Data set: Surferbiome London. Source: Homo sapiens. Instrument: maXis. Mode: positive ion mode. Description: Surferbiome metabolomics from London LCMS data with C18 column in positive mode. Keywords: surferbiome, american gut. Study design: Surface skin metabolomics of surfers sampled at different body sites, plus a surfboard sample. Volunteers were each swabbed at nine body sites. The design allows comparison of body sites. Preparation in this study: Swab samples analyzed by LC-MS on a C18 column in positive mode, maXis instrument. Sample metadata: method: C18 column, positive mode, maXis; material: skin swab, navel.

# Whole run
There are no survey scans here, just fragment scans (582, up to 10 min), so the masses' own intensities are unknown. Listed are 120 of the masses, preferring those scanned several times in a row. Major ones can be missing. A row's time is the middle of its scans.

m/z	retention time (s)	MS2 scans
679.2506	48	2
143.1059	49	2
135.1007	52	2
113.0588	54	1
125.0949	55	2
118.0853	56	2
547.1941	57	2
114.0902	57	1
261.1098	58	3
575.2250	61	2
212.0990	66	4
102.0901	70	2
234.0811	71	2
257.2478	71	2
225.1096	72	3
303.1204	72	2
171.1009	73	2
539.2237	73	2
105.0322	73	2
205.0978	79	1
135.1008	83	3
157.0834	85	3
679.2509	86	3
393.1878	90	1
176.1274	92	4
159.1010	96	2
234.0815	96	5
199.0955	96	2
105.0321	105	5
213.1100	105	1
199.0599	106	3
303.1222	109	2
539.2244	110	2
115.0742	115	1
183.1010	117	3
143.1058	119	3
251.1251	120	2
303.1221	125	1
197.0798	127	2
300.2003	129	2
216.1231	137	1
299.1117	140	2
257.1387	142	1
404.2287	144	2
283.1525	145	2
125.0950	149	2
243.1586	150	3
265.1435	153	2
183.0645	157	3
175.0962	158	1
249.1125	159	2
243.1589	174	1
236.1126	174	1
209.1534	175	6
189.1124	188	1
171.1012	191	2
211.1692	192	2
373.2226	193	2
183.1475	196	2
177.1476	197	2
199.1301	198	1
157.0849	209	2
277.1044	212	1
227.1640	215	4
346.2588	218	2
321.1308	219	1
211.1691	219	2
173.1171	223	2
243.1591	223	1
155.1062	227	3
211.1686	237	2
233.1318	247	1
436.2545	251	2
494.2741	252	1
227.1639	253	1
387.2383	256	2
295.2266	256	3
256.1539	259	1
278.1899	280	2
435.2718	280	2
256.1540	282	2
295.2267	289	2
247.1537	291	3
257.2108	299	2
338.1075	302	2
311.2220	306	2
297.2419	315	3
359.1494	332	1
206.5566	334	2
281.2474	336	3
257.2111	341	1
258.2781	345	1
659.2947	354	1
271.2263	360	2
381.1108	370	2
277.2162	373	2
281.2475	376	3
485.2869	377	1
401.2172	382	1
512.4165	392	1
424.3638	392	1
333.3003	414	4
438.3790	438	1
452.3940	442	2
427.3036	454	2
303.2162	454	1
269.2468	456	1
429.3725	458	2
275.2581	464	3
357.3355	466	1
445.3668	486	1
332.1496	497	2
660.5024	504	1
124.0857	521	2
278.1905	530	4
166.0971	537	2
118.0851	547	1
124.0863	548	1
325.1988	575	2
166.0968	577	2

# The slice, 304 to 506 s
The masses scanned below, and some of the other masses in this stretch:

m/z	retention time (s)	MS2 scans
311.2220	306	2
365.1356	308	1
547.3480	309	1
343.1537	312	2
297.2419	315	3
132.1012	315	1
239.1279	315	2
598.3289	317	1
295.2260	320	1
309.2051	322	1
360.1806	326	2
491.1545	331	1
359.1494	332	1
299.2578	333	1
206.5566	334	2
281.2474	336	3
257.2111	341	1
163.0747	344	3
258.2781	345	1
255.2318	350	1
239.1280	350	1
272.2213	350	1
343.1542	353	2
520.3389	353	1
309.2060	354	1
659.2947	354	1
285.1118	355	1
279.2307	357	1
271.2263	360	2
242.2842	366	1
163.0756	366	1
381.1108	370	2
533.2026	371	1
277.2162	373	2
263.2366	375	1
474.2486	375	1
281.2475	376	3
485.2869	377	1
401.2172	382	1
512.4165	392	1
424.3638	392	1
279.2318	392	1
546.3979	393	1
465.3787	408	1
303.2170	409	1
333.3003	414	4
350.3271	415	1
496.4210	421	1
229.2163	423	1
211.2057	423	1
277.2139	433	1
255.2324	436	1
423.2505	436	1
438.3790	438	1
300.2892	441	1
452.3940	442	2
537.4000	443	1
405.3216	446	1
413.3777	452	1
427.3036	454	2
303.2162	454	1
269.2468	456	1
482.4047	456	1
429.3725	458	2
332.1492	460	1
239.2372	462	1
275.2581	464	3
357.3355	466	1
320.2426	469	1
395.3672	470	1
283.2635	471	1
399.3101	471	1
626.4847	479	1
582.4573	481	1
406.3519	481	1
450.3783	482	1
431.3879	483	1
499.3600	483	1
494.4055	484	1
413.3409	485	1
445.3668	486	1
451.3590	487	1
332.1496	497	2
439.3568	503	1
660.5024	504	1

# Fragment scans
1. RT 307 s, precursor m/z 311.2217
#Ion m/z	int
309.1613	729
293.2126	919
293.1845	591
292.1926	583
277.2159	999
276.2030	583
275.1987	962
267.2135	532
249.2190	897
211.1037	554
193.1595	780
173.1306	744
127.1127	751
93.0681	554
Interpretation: Best ion formula, uncertain: C18H31O4+. Much of the strong signal is not assigned to this ion.

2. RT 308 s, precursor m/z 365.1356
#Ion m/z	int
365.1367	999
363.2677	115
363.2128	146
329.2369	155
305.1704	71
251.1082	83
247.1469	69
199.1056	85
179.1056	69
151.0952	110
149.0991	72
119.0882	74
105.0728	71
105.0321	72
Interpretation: Ion formula C20H22NaO5+; adduct and structure open. This ion alone may not settle the call.

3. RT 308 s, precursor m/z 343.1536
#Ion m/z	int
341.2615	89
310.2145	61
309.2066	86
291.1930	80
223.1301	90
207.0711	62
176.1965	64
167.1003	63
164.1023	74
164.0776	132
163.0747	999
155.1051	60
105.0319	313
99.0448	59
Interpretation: [M+H]+ of C20H22O5; probably Di(propylene glycol) dibenzoate, CC(COCC(C)OC(=O)c1ccccc1)OC(=O)c1ccccc1 or a near isomer. Confidence 0.75.
Assigned peaks:
- 155.1051 = C9H15O2+
- 163.0747 = C10H11O2+
Candidates for C20H22O5 [M+H]+, with the chance of each:
- 0.43 Di(propylene glycol) dibenzoate, CC(COCC(C)OC(=O)c1ccccc1)OC(=O)c1ccccc1
- 0.05 2-(2-benzoyloxypropoxy)propyl benzoate, CC(COC(=O)c1ccccc1)OCC(C)OC(=O)c1ccccc1
- 0.05 3-(3-benzoyloxypropoxy)propyl benzoate, O=C(OCCCOCCCOC(=O)c1ccccc1)c1ccccc1
- 0.47 not listed

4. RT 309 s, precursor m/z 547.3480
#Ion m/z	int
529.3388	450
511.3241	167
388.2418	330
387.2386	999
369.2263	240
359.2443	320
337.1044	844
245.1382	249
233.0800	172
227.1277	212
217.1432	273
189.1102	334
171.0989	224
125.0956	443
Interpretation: Best ion formula, uncertain: C28H51O10+.

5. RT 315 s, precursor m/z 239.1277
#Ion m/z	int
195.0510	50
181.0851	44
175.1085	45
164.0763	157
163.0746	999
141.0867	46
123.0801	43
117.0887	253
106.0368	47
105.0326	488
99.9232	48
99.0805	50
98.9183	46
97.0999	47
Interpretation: C13H19O4+; most likely C13H18O4 as [M+H]+. No structure assigned. A better scan would help confirm this. Confidence 0.86.
Assigned peaks:
- 97.0999 = C7H13+
- 99.0805 = C6H11O+
- 105.0326 = C7H5O+
- 123.0801 = C8H11O+
- 163.0746 = C10H11O2+ (C3H8O2 lost)
- 181.0851 = C10H13O3+ (C3H6O lost)
Candidates for C13H18O4 [M+H]+, with the chance of each:
- 0.30 1-(2-hydroxypropoxy)propan-2-yl benzoate, CC(O)COCC(C)OC(=O)c1ccccc1
- 0.08 1-(1-hydroxypropan-2-yloxy)propan-2-yl benzoate, CC(CO)OCC(C)OC(=O)c1ccccc1
- 0.62 not listed

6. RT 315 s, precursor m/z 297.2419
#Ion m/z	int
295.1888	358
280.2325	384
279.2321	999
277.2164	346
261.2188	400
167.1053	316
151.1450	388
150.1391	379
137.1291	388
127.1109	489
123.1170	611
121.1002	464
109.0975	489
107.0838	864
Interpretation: Ion formula C18H33O3+; adduct and structure open. Much of the strong signal is not assigned to this ion.

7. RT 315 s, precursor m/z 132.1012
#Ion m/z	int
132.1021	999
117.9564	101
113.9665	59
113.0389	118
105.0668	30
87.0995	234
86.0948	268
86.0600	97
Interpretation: Ion formula C6H14NO2+; adduct and structure open. A better scan would help confirm this.

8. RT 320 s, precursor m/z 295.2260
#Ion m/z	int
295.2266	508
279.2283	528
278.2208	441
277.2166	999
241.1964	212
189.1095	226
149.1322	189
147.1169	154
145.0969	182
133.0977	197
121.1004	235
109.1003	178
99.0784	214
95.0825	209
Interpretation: Ion formula C18H31O3+; adduct and structure open. Much of the strong signal is not assigned to this ion.

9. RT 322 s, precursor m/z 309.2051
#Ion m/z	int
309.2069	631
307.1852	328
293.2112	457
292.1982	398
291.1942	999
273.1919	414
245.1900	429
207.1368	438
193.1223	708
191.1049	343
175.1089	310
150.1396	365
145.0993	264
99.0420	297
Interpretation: Ion formula C18H29O4+; adduct and structure open. A better scan would help confirm this.

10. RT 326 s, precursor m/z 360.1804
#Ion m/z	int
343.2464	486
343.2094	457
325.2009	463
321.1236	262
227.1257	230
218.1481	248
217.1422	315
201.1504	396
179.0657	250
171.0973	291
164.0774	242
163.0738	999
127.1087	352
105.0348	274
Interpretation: Best ion formula, uncertain: C20H26NO5+. Much of the strong signal is not assigned to this ion.

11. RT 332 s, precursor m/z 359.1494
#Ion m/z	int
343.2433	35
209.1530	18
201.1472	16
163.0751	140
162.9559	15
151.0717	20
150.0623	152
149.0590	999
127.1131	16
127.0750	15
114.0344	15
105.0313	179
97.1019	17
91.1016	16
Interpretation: [M+H]+ of C20H22O6, probably Triethylene glycol dibenzoate, O=C(OCCOCCOCCOC(=O)c1ccccc1)c1ccccc1. A better scan would help confirm this. Confidence 0.74.
Assigned peaks:
- 149.0590 = C9H9O2+ (piece *CCOC(=O)c1ccccc1)
- 163.0751 = C10H11O2+
Candidates for C20H22O6 [M+H]+, with the chance of each:
- 0.74 Triethylene glycol dibenzoate, O=C(OCCOCCOCCOC(=O)c1ccccc1)c1ccccc1
- 0.26 not listed

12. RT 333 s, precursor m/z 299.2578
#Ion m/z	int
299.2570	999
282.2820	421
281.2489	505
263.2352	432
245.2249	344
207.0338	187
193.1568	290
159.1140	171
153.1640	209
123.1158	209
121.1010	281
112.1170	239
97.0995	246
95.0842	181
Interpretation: Ion formula C18H35O3+; adduct and structure open. Much of the strong signal is not assigned to this ion.

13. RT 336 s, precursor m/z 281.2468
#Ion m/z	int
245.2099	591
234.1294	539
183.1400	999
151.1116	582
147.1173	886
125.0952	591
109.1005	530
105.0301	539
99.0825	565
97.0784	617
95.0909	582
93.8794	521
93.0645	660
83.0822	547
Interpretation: Ion formula C18H33O2+; adduct and structure open. A better scan would help confirm this. Much of the strong signal is not assigned to this ion.

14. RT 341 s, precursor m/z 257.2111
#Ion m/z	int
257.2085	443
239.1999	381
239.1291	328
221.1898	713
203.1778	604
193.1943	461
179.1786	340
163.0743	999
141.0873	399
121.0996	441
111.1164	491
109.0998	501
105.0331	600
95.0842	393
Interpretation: Ion formula C15H29O3+; adduct and structure open. Much of the strong signal is not assigned to this ion.

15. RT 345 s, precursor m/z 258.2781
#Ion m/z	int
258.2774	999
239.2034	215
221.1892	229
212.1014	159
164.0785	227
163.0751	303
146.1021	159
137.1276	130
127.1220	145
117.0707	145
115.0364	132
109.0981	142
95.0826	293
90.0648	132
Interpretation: Best ion formula, uncertain: C16H36NO+. A better scan would help confirm this. Much of the strong signal is not assigned to this ion.

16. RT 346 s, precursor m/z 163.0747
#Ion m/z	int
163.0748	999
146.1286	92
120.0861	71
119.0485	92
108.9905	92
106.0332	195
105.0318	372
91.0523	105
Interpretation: Best ion formula, uncertain: C10H11O2+. A better scan would help confirm this.

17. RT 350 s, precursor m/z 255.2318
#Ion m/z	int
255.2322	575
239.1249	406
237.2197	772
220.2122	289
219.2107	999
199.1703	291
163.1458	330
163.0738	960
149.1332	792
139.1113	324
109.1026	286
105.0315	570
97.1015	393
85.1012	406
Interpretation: Ion formula C16H31O2+; adduct and structure open. Much of the strong signal is not assigned to this ion.

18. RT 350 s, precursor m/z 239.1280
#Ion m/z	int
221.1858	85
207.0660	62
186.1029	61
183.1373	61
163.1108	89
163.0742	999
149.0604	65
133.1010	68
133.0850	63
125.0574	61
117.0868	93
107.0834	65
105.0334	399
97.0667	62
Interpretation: C13H19O4+; most likely C13H18O4 as [M+H]+. No structure assigned. Confidence 0.89.
Assigned peaks:
- 105.0334 = C7H5O+
- 133.0850 = C6H13O3+
- 133.1010 = C10H13+
- 163.0742 = C10H11O2+ (C3H8O2 lost)
- 163.1108 = C11H15O+ (C2H4O3 lost)
- 183.1373 = C11H19O2+ (C2O2 lost)
Candidates for C13H18O4 [M+H]+, with the chance of each:
- 0.38 1-(2-hydroxypropoxy)propan-2-yl benzoate, CC(O)COCC(C)OC(=O)c1ccccc1
- 0.11 1-(1-hydroxypropan-2-yloxy)propan-2-yl benzoate, CC(CO)OCC(C)OC(=O)c1ccccc1
- 0.51 not listed

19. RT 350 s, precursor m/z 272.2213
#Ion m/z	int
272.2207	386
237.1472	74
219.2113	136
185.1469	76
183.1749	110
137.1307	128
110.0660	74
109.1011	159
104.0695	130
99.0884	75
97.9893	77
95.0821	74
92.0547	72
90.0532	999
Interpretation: C15H30NO3+; most likely C15H29NO3 as [M+H]+. No structure assigned.

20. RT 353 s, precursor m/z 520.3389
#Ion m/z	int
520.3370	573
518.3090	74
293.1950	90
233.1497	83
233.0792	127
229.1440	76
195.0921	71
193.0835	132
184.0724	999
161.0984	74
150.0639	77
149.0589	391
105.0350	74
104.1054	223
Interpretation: lysophosphatidylcholine; LPC 18:2; C26H50NO7P; [M+H]+. Double-bond position and branching are not determined.
Assigned peaks:
- 149.0589 = C9H9O2+
- 184.0724 = C5H15NO4P+
- 233.0792 = C13H13O4+
- 520.3370 = C26H51NO7P+ precursor

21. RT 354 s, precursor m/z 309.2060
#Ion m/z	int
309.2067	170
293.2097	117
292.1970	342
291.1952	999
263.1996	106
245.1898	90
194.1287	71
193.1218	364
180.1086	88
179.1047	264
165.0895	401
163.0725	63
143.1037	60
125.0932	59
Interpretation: A weak lead: FA 18:4;O2, C18H28O4, [M+H]+. Confidence 0.57.
Assigned peaks:
- 165.0895 = C10H13O2+
- 193.1218 = C12H17O2+
- 245.1898 = C17H25O+ (CH2O2 + H2O lost)
- 263.1996 = C17H27O2+ (CH2O2 lost)
- 291.1952 = C18H27O3+ (H2O lost)
- 309.2067 = C18H29O4+ precursor

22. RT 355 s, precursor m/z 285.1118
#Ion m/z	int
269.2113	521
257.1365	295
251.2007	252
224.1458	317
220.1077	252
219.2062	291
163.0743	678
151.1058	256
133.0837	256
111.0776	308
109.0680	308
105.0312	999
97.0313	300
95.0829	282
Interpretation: C17H17O4+; most likely C17H16O4 as [M+H]+. No structure assigned. Much of the strong signal is not assigned to this ion.

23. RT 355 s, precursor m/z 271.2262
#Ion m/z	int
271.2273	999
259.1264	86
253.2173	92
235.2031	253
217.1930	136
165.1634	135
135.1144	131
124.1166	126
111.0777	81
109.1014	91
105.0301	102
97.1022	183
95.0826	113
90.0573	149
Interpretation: Best ion formula, uncertain: C16H31O3+.

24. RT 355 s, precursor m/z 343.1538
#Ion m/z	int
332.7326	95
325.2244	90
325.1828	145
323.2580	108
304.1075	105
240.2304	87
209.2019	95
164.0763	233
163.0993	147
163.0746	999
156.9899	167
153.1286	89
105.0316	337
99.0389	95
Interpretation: [M+H]+ of C20H22O5; a weak lead is Di(propylene glycol) dibenzoate, CC(COCC(C)OC(=O)c1ccccc1)OC(=O)c1ccccc1 or something close to it.

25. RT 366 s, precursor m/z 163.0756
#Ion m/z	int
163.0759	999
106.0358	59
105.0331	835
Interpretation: Ion formula C10H11O2+; adduct and structure open. Confidence 1.00.
Assigned peaks:
- 105.0331 = C7H5O+ (C3H6O lost)
- 163.0759 = C10H11O2+ precursor
Candidates for C10H10O2 [M+H]+, with the chance of each:
- 0.29 Benzoylacetone, CC(=O)CC(=O)c1ccccc1
- 0.20 Allyl benzoate, C=CCOC(=O)c1ccccc1
- 0.51 not listed

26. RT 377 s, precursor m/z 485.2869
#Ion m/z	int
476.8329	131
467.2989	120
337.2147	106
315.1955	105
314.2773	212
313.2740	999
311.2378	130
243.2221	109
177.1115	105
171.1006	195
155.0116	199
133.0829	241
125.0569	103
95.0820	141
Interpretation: A weak lead: LPG 16:0, C22H45O9P, [M+H]+. Confidence 0.58.
Assigned peaks:
- 171.1006 = C9H15O3+
- 177.1115 = C8H17O4+
- 313.2740 = C19H37O3+

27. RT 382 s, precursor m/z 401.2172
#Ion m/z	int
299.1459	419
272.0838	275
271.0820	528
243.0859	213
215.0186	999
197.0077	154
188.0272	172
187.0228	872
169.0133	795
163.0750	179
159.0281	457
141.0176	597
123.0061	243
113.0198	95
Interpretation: C20H33O8+; most likely C20H32O8 as [M+H]+. No structure assigned. Confidence 0.94.
Assigned peaks:
- 141.0176 = C6H5O4+
- 159.0281 = C6H7O5+
- 163.0750 = C10H11O2+
- 169.0133 = C7H5O5+
- 187.0228 = C7H7O6+
- 197.0077 = C8H5O6+
- 215.0186 = C8H7O7+
- 243.0859 = C11H15O6+
- 299.1459 = C15H23O6+

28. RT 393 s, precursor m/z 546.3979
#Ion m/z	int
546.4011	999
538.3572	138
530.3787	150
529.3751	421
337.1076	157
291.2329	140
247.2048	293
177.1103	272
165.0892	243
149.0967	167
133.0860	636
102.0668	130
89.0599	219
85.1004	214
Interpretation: C29H56NO8+; most likely C29H52O8 as [M+NH4]+. No structure assigned.

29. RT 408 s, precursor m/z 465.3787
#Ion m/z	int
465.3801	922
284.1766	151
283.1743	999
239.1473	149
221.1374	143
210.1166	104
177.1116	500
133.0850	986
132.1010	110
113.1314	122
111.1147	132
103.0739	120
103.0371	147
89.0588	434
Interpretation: C25H53O7+; most likely C25H52O7 as [M+H]+. No structure assigned. Confidence 0.94.
Assigned peaks:
- 113.1314 = C8H17+
- 239.1473 = C10H23O6+
- 283.1743 = C12H27O7+
- 465.3801 = C25H53O7+ precursor
Candidates for C25H52O7 [M+H]+, with the chance of each:
- 0.34 CCCCCCCCCCCCCOCCOCCOCCOCCOCCOCCO
- 0.13 CC(C)CCCCCCCCCCOCCOCCOCCOCCOCCOCCO
- 0.53 not listed

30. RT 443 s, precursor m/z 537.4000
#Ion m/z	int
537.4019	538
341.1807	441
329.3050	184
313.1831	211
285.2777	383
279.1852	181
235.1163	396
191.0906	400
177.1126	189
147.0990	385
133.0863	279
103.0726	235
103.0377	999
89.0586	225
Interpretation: Best ion formula, uncertain: C28H57O9+. Confidence 0.84.
Assigned peaks:
- 89.0586 = C4H9O2+
- 103.0377 = C4H7O3+
- 133.0863 = C6H13O3+
- 191.0906 = C8H15O5+
- 235.1163 = C10H19O6+
- 285.2777 = C18H37O2+
- 313.1831 = C13H29O8+
- 329.3050 = C20H41O3+
- 341.1807 = C14H29O9+
- 537.4019 = C28H57O9+ precursor
Candidates for C28H56O9 [M+H]+, with the chance of each:
- 0.08 CCCCCCCCCCCCC(C)OCCOCCOCCOCCOCCOCCOCC(=O)O
- 0.05 CCCCCCCCCCOCCOCCOCCOCCOCCOCCOCC(=O)OC(C)(C)C
- 0.04 CCCCCCCCCCCCCCOCCOCCOCCOCCOCCOCCOCC(=O)O
- 0.83 not listed

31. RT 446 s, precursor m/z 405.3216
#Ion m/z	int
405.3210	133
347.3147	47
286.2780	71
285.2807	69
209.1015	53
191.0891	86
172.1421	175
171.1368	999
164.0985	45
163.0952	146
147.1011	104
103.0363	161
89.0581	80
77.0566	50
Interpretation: Best ion formula, uncertain: C22H45O6+. Confidence 0.67.
Assigned peaks:
- 147.1011 = C7H15O3+
- 163.0952 = C7H15O4+
- 171.1368 = C10H19O2+
- 209.1015 = C8H17O6+
- 347.3147 = C20H43O4+ (C2H2O2 lost)
- 405.3210 = C22H45O6+ precursor
Candidates for C22H44O6 [M+H]+, with the chance of each:
- 0.06 hexyl 4-[2-[2-(2-hexoxyethoxy)ethoxy]ethoxy]butanoate, CCCCCCOCCOCCOCCOCCCC(=O)OCCCCCC
- 0.06 2-[2-[2-(2-hexoxyethoxy)ethoxy]ethoxy]ethyl octanoate, CCCCCCCC(=O)OCCOCCOCCOCCOCCCCCC
- 0.06 CCCCCCOCCOCCOCCOCCOC(=O)C(CC)CCCC
- 0.03 CCCCCCCC(CCCCCC)OCCOCCOCCOCC(=O)O
- 0.79 not listed

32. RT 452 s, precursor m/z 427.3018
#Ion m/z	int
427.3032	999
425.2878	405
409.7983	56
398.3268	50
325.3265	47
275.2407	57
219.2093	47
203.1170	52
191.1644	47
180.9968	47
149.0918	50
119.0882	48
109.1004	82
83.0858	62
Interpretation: Fragments with one fitting formula: 109.1004 C8H13+, 83.0858 C6H11+. No formula scored well. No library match.

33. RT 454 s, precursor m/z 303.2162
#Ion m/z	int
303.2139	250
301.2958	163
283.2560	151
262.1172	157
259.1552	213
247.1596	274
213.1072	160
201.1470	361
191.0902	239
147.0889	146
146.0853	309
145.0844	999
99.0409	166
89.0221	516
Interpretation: Best ion formula, uncertain: C16H31O5+.

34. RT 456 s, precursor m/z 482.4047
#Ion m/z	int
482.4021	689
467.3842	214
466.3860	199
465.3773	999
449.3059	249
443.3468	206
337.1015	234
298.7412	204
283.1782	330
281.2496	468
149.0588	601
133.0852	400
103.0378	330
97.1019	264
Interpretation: Best ion formula, uncertain: C25H56NO7+. The call may need more than this one scan.

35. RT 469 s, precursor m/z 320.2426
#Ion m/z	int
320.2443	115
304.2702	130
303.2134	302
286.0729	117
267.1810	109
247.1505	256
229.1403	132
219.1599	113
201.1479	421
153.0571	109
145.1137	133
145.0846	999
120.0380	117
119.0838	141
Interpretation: Neutral losses: NH3 to 303.2134. No formula scored well. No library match.

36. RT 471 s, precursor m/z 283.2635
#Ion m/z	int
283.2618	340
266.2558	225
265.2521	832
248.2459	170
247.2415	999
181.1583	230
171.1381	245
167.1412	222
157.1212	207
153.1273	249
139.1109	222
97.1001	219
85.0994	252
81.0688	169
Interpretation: Ion formula C18H35O2+; adduct and structure open. Confidence 1.00.
Assigned peaks:
- 81.0688 = C6H9+
- 97.1001 = C7H13+
- 139.1109 = C9H15O+
- 153.1273 = C10H17O+
- 157.1212 = C9H17O2+
- 171.1381 = C10H19O2+
- 181.1583 = C12H21O+
- 247.2415 = C18H31+ (2 H2O lost)
- 265.2521 = C18H33O+ (H2O lost)
- 283.2618 = C18H35O2+ precursor

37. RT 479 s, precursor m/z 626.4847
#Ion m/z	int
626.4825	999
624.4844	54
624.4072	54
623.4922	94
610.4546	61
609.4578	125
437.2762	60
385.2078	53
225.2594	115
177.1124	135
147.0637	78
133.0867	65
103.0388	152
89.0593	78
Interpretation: Best ion formula, uncertain: C32H68NO10+.

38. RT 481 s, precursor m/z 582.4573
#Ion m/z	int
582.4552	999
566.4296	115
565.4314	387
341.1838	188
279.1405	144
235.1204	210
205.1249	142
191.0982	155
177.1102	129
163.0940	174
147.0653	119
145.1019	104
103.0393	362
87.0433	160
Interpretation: Fragments with one fitting formula: 103.0393 C4H7O3+, 87.0433 C4H7O2+. No formula scored well. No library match.

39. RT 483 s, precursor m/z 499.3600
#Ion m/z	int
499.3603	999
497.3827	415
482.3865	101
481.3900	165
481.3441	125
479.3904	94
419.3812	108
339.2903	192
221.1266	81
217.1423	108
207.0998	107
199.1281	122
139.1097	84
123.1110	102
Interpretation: No formula scored well. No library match.

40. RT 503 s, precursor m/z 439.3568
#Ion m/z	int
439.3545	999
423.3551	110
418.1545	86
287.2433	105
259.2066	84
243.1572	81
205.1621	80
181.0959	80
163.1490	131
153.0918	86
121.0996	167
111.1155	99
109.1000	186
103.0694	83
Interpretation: Best ion formula, uncertain: C30H47O2+.

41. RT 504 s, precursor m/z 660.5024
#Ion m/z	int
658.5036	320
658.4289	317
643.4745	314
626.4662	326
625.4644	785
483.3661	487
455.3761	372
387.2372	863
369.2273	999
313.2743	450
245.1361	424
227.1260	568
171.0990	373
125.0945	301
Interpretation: C36H70NO9+; most likely C36H66O9 as [M+NH4]+. No structure assigned. Confidence 0.87.
Assigned peaks:
- 227.1260 = C12H19O4+
- 245.1361 = C12H21O5+
- 313.2743 = C19H37O3+
- 387.2372 = C20H35O7+
- 483.3661 = C28H51O6+
- 625.4644 = C36H65O8+ (H2O + NH3 lost)
- 643.4745 = C36H67O9+ (NH3 lost)

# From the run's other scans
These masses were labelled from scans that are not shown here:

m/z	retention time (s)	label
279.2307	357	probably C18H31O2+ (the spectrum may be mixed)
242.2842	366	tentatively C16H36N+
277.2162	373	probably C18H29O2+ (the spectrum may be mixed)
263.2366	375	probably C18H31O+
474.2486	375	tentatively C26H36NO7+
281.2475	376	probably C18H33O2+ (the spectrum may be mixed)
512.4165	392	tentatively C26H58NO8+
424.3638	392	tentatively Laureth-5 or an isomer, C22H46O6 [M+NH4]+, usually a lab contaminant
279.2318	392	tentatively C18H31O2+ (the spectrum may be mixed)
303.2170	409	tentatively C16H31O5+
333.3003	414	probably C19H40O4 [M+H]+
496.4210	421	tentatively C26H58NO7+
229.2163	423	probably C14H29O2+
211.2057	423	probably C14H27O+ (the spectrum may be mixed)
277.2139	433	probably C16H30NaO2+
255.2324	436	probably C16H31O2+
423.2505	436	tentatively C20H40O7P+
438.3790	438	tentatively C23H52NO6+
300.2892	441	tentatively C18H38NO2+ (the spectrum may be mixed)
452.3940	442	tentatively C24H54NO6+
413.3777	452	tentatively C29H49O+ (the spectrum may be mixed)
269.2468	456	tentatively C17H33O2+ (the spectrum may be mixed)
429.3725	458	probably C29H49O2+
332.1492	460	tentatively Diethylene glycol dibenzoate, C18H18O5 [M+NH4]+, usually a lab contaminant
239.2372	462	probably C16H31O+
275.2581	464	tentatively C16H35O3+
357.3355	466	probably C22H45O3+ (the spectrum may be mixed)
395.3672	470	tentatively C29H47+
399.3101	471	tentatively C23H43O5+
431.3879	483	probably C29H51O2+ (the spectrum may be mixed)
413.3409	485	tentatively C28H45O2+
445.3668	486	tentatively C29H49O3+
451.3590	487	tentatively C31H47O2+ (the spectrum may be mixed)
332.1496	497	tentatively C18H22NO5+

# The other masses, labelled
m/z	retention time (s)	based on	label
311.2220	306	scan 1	tentatively C18H31O4+ (the spectrum may be mixed)
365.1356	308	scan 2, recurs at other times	probably C20H22NaO5+ (perhaps background, or a peak's tail)
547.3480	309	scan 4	tentatively C28H51O10+
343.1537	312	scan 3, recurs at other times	likely Di(propylene glycol) dibenzoate or an isomer, C20H22O5 [M+H]+, usually a lab contaminant (perhaps background, or a peak's tail)
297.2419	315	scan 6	probably C18H33O3+ (the spectrum may be mixed)
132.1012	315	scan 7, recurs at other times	probably C6H14NO2+ (perhaps background, or a peak's tail)
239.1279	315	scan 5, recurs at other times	probably C13H18O4 [M+H]+ (perhaps background, or a peak's tail)
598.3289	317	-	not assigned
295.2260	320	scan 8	probably C18H31O3+ (the spectrum may be mixed)
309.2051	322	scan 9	probably C18H29O4+
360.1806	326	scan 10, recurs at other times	tentatively C20H26NO5+ (the spectrum may be mixed) (perhaps background, or a peak's tail)
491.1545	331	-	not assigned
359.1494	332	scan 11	likely Triethylene glycol dibenzoate, C20H22O6 [M+H]+, usually a lab contaminant
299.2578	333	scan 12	probably C18H35O3+ (the spectrum may be mixed)
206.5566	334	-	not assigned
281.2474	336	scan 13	probably C18H33O2+ (the spectrum may be mixed)
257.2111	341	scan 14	probably C15H29O3+ (the spectrum may be mixed)
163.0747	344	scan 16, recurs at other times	tentatively C10H11O2+ (perhaps background, or a peak's tail)
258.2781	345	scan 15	tentatively C16H36NO+ (the spectrum may be mixed)
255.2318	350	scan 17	probably C16H31O2+ (the spectrum may be mixed)
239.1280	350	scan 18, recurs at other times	probably C13H18O4 [M+H]+ (perhaps background, or a peak's tail)
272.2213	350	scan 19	probably C15H29NO3 [M+H]+
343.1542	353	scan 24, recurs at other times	tentatively Di(propylene glycol) dibenzoate or an isomer, C20H22O5 [M+H]+, usually a lab contaminant (perhaps background, or a peak's tail)
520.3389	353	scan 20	LPC 18:2, C26H50NO7P [M+H]+
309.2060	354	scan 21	tentatively FA 18:4;O2, C18H28O4 [M+H]+
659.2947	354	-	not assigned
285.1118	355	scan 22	probably C17H16O4 [M+H]+ (the spectrum may be mixed)
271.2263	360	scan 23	tentatively C16H31O3+
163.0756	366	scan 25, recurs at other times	C10H11O2+ (perhaps background, or a peak's tail)
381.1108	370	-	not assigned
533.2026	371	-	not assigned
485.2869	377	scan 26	tentatively LPG 16:0, C22H45O9P [M+H]+
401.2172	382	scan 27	probably C20H32O8 [M+H]+
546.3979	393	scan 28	probably C29H52O8 [M+NH4]+
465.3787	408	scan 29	probably C25H52O7 [M+H]+
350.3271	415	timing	probably [M+NH4]+ of the molecule that gives 333.3003 (C19H40O4)
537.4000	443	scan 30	tentatively C28H57O9+
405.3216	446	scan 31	tentatively C22H45O6+
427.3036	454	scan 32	not assigned
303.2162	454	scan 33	tentatively C16H31O5+
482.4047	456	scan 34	tentatively C25H56NO7+
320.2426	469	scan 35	not assigned
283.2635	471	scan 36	C18H35O2+
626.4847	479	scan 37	tentatively C32H68NO10+
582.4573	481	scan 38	not assigned
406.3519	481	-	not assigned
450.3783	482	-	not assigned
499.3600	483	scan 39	not assigned
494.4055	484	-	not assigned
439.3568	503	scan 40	tentatively C30H47O2+
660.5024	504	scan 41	probably C36H66O9 [M+NH4]+

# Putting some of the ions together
- At 414 s, 2 masses probably come from one molecule, C19H40O4: 333.3003 [M+H]+ and 350.3271 [M+NH4]+.